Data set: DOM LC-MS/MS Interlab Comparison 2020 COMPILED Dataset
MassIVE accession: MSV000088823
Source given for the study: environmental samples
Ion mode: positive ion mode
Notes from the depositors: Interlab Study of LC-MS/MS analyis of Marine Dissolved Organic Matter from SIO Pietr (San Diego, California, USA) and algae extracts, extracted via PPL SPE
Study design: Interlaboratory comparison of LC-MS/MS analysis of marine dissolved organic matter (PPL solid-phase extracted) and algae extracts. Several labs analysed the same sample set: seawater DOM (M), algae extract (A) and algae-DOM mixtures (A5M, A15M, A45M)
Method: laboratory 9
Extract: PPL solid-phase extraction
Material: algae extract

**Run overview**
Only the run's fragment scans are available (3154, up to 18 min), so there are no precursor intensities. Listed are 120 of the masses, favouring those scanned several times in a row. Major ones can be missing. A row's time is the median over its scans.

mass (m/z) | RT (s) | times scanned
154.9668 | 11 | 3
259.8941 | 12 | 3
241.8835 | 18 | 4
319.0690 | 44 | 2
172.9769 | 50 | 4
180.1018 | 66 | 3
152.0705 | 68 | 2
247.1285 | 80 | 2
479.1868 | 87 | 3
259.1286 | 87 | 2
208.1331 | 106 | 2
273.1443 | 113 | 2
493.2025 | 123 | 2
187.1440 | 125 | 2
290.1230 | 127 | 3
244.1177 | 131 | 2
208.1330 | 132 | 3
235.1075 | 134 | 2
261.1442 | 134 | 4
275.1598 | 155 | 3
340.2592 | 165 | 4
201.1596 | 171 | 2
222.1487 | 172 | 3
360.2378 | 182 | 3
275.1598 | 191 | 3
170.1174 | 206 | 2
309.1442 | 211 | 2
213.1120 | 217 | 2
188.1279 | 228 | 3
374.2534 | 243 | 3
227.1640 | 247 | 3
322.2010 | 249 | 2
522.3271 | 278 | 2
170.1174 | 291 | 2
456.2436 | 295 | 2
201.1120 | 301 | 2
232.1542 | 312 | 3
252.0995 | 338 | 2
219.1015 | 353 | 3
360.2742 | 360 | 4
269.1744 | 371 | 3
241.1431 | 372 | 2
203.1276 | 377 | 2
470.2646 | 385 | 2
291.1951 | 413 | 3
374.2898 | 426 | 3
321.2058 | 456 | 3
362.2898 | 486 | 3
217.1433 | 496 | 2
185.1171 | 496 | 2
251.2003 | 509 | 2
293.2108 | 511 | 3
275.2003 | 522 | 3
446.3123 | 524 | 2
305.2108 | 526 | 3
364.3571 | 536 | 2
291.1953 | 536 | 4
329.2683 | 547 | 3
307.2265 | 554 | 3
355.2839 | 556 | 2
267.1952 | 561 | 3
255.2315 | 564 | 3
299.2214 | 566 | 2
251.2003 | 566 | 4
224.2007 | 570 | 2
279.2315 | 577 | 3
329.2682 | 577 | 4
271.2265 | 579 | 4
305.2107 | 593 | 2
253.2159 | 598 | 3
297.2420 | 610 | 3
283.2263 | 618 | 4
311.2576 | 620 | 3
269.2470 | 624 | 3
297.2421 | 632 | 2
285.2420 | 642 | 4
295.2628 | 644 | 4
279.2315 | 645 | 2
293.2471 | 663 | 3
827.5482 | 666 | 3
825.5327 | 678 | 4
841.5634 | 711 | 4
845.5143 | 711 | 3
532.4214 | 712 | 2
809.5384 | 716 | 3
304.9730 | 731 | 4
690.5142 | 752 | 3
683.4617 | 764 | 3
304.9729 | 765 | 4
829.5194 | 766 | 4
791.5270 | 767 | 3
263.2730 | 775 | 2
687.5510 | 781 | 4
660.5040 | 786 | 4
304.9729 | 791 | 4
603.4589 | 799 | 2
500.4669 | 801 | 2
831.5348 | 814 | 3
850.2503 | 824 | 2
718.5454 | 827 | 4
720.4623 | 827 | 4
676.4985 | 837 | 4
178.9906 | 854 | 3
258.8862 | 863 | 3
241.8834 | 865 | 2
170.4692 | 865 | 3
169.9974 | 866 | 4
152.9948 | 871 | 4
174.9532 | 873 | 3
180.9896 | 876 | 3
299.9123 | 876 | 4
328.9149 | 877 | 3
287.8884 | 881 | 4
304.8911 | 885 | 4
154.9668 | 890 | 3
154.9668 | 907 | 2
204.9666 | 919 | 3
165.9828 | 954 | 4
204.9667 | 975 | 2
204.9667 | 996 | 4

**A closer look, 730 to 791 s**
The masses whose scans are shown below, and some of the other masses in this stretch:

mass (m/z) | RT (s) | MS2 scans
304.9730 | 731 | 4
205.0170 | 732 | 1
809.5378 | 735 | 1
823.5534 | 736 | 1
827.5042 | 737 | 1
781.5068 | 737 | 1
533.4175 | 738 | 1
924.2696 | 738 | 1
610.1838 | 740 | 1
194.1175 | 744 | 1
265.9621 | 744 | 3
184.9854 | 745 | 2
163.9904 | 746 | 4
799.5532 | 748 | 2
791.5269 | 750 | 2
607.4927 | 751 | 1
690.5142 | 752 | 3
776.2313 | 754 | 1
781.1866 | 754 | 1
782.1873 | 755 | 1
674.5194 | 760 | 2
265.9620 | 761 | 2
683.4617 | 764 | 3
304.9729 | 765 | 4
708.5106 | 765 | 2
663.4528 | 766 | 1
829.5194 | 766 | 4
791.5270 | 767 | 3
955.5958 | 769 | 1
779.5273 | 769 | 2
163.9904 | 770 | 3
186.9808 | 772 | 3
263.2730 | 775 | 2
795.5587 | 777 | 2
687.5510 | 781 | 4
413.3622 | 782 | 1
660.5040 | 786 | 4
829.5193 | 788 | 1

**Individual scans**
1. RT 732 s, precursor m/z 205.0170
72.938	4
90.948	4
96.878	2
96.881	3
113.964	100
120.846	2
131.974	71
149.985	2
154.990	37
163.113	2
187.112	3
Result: Likely inorganic or metal-containing ion. Confidence 0.80.

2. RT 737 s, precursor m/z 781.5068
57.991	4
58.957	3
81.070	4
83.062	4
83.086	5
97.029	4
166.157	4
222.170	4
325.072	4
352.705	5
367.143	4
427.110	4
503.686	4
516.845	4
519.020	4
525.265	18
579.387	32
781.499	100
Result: Fragments with one fitting formula: 97.029 C5H5O2+, 83.086 C6H11+, 81.070 C6H9+. No confident formula. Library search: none.

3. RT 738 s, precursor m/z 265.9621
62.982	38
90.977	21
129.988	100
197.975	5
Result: Likely inorganic or metal-containing ion. Confidence 0.80.

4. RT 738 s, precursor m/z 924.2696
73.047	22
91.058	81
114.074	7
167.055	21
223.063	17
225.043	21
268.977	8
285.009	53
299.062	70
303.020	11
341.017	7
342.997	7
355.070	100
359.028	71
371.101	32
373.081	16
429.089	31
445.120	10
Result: Likely siloxane background ion. Confidence 0.95.

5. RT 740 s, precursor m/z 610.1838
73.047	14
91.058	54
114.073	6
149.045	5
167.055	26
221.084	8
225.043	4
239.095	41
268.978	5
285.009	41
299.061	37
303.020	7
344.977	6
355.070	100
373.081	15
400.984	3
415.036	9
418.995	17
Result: Likely siloxane background ion. Confidence 0.95.

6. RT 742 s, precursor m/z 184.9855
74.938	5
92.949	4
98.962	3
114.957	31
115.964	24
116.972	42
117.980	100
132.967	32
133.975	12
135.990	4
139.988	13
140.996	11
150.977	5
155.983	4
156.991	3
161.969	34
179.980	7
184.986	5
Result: Likely inorganic or metal-containing ion. Confidence 0.80.

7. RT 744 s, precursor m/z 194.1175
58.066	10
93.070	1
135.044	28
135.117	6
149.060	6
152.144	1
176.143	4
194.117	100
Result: Ion formula C11H16NO2+; adduct and structure open. Confidence 1.00.
Fragment ions:
- m/z 58.066 C3H8N+
- m/z 135.044 C8H7O2+ (loss of C3H9N)
- m/z 135.117 C10H15+ (loss of CHNO2)
- m/z 149.060 C9H9O2+ (loss of C2H7N)
- m/z 194.117 C11H16NO2+ (precursor)

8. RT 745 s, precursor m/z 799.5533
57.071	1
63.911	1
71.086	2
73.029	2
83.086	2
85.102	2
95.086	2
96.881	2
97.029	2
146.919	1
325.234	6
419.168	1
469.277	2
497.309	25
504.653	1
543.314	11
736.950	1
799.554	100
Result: Fragments with one fitting formula: 97.029 C5H5O2+, 95.086 C7H11+, 85.102 C6H13+, 83.086 C6H11+. No confident formula. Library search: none.

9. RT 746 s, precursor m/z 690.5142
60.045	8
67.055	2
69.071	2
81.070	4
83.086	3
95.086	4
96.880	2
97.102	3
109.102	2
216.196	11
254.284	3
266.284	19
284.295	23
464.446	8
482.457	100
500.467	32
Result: Probably HexCer 31:1;O4, C37H71NO10, as [M+H]+. Confidence 0.80.
Fragment ions:
- m/z 60.045 C2H6NO+
- m/z 81.070 C6H9+
- m/z 95.086 C7H11+
- m/z 216.196 C12H26NO2+
- m/z 266.284 C18H36N+
- m/z 284.295 C18H38NO+
- m/z 464.446 C30H58NO2+
- m/z 482.457 C30H60NO3+
- m/z 500.467 C30H62NO4+

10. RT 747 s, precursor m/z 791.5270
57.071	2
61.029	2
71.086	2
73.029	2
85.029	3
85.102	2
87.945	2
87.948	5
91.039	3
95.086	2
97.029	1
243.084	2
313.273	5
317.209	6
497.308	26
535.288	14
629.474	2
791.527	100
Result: Tentative composition C43H76NaO11+. Confidence 0.68.
Fragment ions:
- m/z 57.071 C4H9+
- m/z 61.029 C2H5O2+
- m/z 71.086 C5H11+
- m/z 73.029 C3H5O2+
- m/z 85.029 C4H5O2+
- m/z 85.102 C6H13+
- m/z 91.039 C3H7O3+
- m/z 95.086 C7H11+
- m/z 97.029 C5H5O2+
- m/z 243.084 C9H16NaO6+
- m/z 313.273 C19H37O3+
- m/z 317.209 C18H30NaO3+
- m/z 497.308 C25H46NaO8+
- m/z 535.288 C27H44NaO9+
- m/z 791.527 C43H76NaO11+ (precursor)

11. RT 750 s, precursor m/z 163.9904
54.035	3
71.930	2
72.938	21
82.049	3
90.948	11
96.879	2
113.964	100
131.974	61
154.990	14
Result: Likely inorganic or metal-containing ion. Confidence 0.80.

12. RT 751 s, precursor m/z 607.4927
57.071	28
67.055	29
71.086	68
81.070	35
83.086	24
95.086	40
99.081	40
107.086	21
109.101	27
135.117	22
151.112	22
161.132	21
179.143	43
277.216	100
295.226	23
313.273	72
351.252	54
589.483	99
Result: Tentative composition C37H67O6+.
Fragment ions:
- m/z 57.071 C4H9+
- m/z 67.055 C5H7+
- m/z 71.086 C5H11+
- m/z 81.070 C6H9+
- m/z 83.086 C6H11+
- m/z 95.086 C7H11+
- m/z 99.081 C6H11O+
- m/z 107.086 C8H11+
- m/z 109.101 C8H13+
- m/z 135.117 C10H15+
- m/z 151.112 C10H15O+
- m/z 161.132 C12H17+
- m/z 179.143 C12H19O+
- m/z 277.216 C18H29O2+
- m/z 295.226 C18H31O3+
- m/z 313.273 C19H37O3+
- m/z 589.483 C37H65O5+ (loss of H2O)

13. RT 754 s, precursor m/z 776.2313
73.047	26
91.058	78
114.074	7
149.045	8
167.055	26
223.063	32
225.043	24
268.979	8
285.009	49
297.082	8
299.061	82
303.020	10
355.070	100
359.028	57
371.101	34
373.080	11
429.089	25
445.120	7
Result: Likely siloxane background ion. Confidence 0.95.

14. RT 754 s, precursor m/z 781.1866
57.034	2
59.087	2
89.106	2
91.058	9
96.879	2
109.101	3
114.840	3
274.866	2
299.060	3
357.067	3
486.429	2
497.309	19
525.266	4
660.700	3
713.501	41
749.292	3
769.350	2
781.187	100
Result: Fragments with one fitting formula: 109.101 C8H13+. No confident formula. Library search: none.

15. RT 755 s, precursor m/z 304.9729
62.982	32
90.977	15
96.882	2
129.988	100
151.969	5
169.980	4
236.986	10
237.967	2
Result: Likely inorganic or metal-containing ion. Confidence 0.80.

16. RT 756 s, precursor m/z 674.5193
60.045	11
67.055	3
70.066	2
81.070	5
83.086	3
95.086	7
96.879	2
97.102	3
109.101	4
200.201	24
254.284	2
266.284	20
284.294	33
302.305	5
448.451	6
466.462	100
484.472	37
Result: C37H72NO9+; most likely C37H71NO9 as [M+H]+. No structure assigned. Confidence 0.96. Class: Sphingolipids.
Fragment ions:
- m/z 60.045 C2H6NO+
- m/z 81.070 C6H9+
- m/z 95.086 C7H11+
- m/z 200.201 C12H26NO+
- m/z 266.284 C18H36N+
- m/z 284.294 C18H38NO+
- m/z 302.305 C18H40NO2+
- m/z 448.451 C30H58NO+
- m/z 466.462 C30H60NO2+
- m/z 484.472 C30H62NO3+

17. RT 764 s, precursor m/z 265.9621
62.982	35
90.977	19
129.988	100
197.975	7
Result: Likely inorganic or metal-containing ion. Confidence 0.80.

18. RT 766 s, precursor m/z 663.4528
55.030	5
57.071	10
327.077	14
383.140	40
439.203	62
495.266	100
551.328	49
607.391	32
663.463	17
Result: Ion formula C42H64O4P+; adduct and structure open. Confidence 1.00. Class: Organic phosphoric acids and derivatives.
Fragment ions:
- m/z 57.071 C4H9+
- m/z 383.140 C22H24O4P+
- m/z 439.203 C26H32O4P+
- m/z 495.266 C30H40O4P+
- m/z 551.328 C34H48O4P+
- m/z 607.391 C38H56O4P+ (loss of C4H8)
- m/z 663.463 C42H64O4P+ (precursor)

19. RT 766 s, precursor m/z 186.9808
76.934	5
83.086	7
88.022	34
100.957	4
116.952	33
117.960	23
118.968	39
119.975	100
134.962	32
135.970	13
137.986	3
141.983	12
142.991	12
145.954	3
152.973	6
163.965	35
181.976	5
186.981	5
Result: Likely inorganic or metal-containing ion. Confidence 0.80.

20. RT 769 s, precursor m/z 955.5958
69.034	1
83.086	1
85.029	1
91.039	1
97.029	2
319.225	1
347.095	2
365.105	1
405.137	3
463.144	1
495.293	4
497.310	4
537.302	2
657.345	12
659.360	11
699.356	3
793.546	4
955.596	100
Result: Mass differences fit C6H10O5 to 793.546. Fragments with one fitting formula: 97.029 C5H5O2+, 91.039 C3H7O3+, 85.029 C4H5O2+, 83.086 C6H11+. No confident formula. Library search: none.

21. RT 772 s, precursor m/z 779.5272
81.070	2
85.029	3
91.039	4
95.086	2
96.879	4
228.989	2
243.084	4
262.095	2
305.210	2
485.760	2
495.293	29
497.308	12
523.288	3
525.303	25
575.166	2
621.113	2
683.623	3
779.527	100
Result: Fragments with one fitting formula: 91.039 C3H7O3+, 85.029 C4H5O2+, 81.070 C6H9+. No confident formula. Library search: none.

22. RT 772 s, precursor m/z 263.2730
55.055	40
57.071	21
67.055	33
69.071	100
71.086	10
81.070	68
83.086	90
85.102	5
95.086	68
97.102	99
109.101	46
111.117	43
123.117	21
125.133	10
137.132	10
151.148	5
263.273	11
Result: Ion formula C19H35+; adduct and structure open. Confidence 1.00.
Fragment ions:
- m/z 55.055 C4H7+
- m/z 57.071 C4H9+
- m/z 67.055 C5H7+
- m/z 69.071 C5H9+
- m/z 71.086 C5H11+
- m/z 81.070 C6H9+
- m/z 83.086 C6H11+
- m/z 85.102 C6H13+
- m/z 95.086 C7H11+
- m/z 97.102 C7H13+
- m/z 109.101 C8H13+
- m/z 111.117 C8H15+
- m/z 123.117 C9H15+
- m/z 125.133 C9H17+
- m/z 137.132 C10H17+
- m/z 151.148 C11H19+
- m/z 263.273 C19H35+ (precursor)

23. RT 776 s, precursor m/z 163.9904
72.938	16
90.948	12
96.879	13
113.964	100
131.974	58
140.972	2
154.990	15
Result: Likely inorganic or metal-containing ion. Confidence 0.80.

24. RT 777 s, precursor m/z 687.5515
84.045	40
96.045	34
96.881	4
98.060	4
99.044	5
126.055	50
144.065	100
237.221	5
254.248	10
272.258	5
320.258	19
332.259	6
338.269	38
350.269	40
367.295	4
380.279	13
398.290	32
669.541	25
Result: C38H75N2O8+; most likely C38H74N2O8 as [M+H]+. No structure assigned. Confidence 0.82.
Ranked candidates for C38H74N2O8 [M+H]+:
- CC(C)CCCCCCCCCCC(O)CC(=O)NC1C(O)OC(CO)C(O)C1NC(=O)CC(O)CCCCCCCCCCC(C)C (in silico), p=0.06
- CCCCCCCCCCCCCC(O)CC(=O)NC1C(O)OC(CO)C(O)C1NC(=O)CC(O)CCCCCCCCCCCCC (in silico), p=0.05
- other, p=0.89
Fragment ions:
- m/z 84.045 C4H6NO+
- m/z 96.045 C5H6NO+
- m/z 99.044 C5H7O2+
- m/z 126.055 C6H8NO2+
- m/z 144.065 C6H10NO3+
- m/z 237.221 C16H29O+
- m/z 254.248 C16H32NO+
- m/z 272.258 C16H34NO2+
- m/z 320.258 C20H34NO2+
- m/z 332.259 C21H34NO2+
- m/z 338.269 C20H36NO3+
- m/z 350.269 C21H36NO3+
- m/z 367.295 C21H39N2O3+
- m/z 398.290 C22H40NO5+
- m/z 669.541 C38H73N2O7+ (loss of H2O)

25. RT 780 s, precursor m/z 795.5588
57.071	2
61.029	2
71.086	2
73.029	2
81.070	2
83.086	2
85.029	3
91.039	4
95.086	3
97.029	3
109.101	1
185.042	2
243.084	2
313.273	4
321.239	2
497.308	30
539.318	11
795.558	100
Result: C43H80NaO11+; most likely C43H80O11 as [M+Na]+. No structure assigned. Confidence 0.94.
Fragment ions:
- m/z 57.071 C4H9+
- m/z 61.029 C2H5O2+
- m/z 71.086 C5H11+
- m/z 73.029 C3H5O2+
- m/z 81.070 C6H9+
- m/z 83.086 C6H11+
- m/z 85.029 C4H5O2+
- m/z 91.039 C3H7O3+
- m/z 95.086 C7H11+
- m/z 97.029 C5H5O2+
- m/z 109.101 C8H13+
- m/z 185.042 C6H10NaO5+
- m/z 243.084 C9H16NaO6+
- m/z 497.308 C25H46NaO8+
- m/z 539.318 C27H48NaO9+
- m/z 795.558 C43H80NaO11+ (precursor)

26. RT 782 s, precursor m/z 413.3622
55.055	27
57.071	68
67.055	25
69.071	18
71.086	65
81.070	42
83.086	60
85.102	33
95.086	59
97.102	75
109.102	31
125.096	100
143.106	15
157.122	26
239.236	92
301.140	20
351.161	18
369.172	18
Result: C25H49O4+; most likely C25H48O4 as [M+H]+. No structure assigned. Confidence 0.93. Class: Fatty Acyls.
Fragment ions:
- m/z 55.055 C4H7+
- m/z 57.071 C4H9+
- m/z 67.055 C5H7+
- m/z 69.071 C5H9+
- m/z 71.086 C5H11+
- m/z 81.070 C6H9+
- m/z 83.086 C6H11+
- m/z 85.102 C6H13+
- m/z 95.086 C7H11+
- m/z 97.102 C7H13+
- m/z 109.102 C8H13+
- m/z 125.096 C8H13O+
- m/z 143.106 C8H15O2+
- m/z 157.122 C9H17O2+
- m/z 239.236 C16H31O+

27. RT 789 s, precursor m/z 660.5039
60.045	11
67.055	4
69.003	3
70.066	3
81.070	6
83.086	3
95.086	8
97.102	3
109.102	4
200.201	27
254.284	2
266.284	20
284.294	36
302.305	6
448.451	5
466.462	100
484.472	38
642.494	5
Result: C36H70NO9+; most likely C36H69NO9 as [M+H]+. No structure assigned. Confidence 0.99. Class: Sphingolipids.
Ranked candidates for C36H69NO9 [M+H]+:
- CCCCCCCCCCCCCCCC(O)C(COC1OC(C(=O)O)C(O)C(O)C1O)NC(=O)CCCCCCCCCCC (in silico), p=0.20
- other, p=0.80
Fragment ions:
- m/z 60.045 C2H6NO+
- m/z 67.055 C5H7+
- m/z 81.070 C6H9+
- m/z 95.086 C7H11+
- m/z 200.201 C12H26NO+
- m/z 266.284 C18H36N+
- m/z 284.294 C18H38NO+
- m/z 448.451 C30H58NO+
- m/z 466.462 C30H60NO2+
- m/z 484.472 C30H62NO3+
- m/z 642.494 C36H68NO8+ (loss of H2O)

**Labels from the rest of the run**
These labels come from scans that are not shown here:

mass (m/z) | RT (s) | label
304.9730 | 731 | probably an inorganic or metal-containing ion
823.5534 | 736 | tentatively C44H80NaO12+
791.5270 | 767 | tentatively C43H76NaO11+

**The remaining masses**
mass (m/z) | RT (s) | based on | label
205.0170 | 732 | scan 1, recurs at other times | probably an inorganic or metal-containing ion (perhaps background, or a peak's tail)
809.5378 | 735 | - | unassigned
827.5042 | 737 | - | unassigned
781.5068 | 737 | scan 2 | unassigned
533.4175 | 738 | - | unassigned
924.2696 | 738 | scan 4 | probably a siloxane background ion
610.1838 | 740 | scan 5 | probably a siloxane background ion
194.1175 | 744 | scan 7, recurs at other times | C11H16NO2+ (perhaps background, or a peak's tail)
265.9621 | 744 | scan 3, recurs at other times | probably an inorganic or metal-containing ion (perhaps background, or a peak's tail)
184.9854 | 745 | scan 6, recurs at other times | probably an inorganic or metal-containing ion (perhaps background, or a peak's tail)
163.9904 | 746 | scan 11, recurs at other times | probably an inorganic or metal-containing ion (perhaps background, or a peak's tail)
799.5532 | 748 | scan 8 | unassigned
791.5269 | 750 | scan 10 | tentatively C43H76NaO11+
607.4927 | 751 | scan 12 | tentatively C37H67O6+
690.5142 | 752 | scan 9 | likely HexCer 31:1;O4, C37H71NO10 [M+H]+
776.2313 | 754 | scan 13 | probably a siloxane background ion
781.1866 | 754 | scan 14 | unassigned
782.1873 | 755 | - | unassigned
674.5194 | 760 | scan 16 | probably C37H71NO9 [M+H]+
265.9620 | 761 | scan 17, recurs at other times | probably an inorganic or metal-containing ion (perhaps background, or a peak's tail)
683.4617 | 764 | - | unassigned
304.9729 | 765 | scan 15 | probably an inorganic or metal-containing ion
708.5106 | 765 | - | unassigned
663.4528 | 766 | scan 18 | C42H64O4P+
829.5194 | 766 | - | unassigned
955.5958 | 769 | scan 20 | unassigned
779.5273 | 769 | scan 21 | unassigned
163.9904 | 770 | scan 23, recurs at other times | probably an inorganic or metal-containing ion (perhaps background, or a peak's tail)
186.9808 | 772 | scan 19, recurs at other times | probably an inorganic or metal-containing ion (perhaps background, or a peak's tail)
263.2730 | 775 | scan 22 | C19H35+
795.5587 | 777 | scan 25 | probably C43H80O11 [M+Na]+
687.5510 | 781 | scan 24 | probably C38H74N2O8 [M+H]+
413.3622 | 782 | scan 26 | probably C25H48O4 [M+H]+
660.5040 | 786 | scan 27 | probably C36H69NO9 [M+H]+
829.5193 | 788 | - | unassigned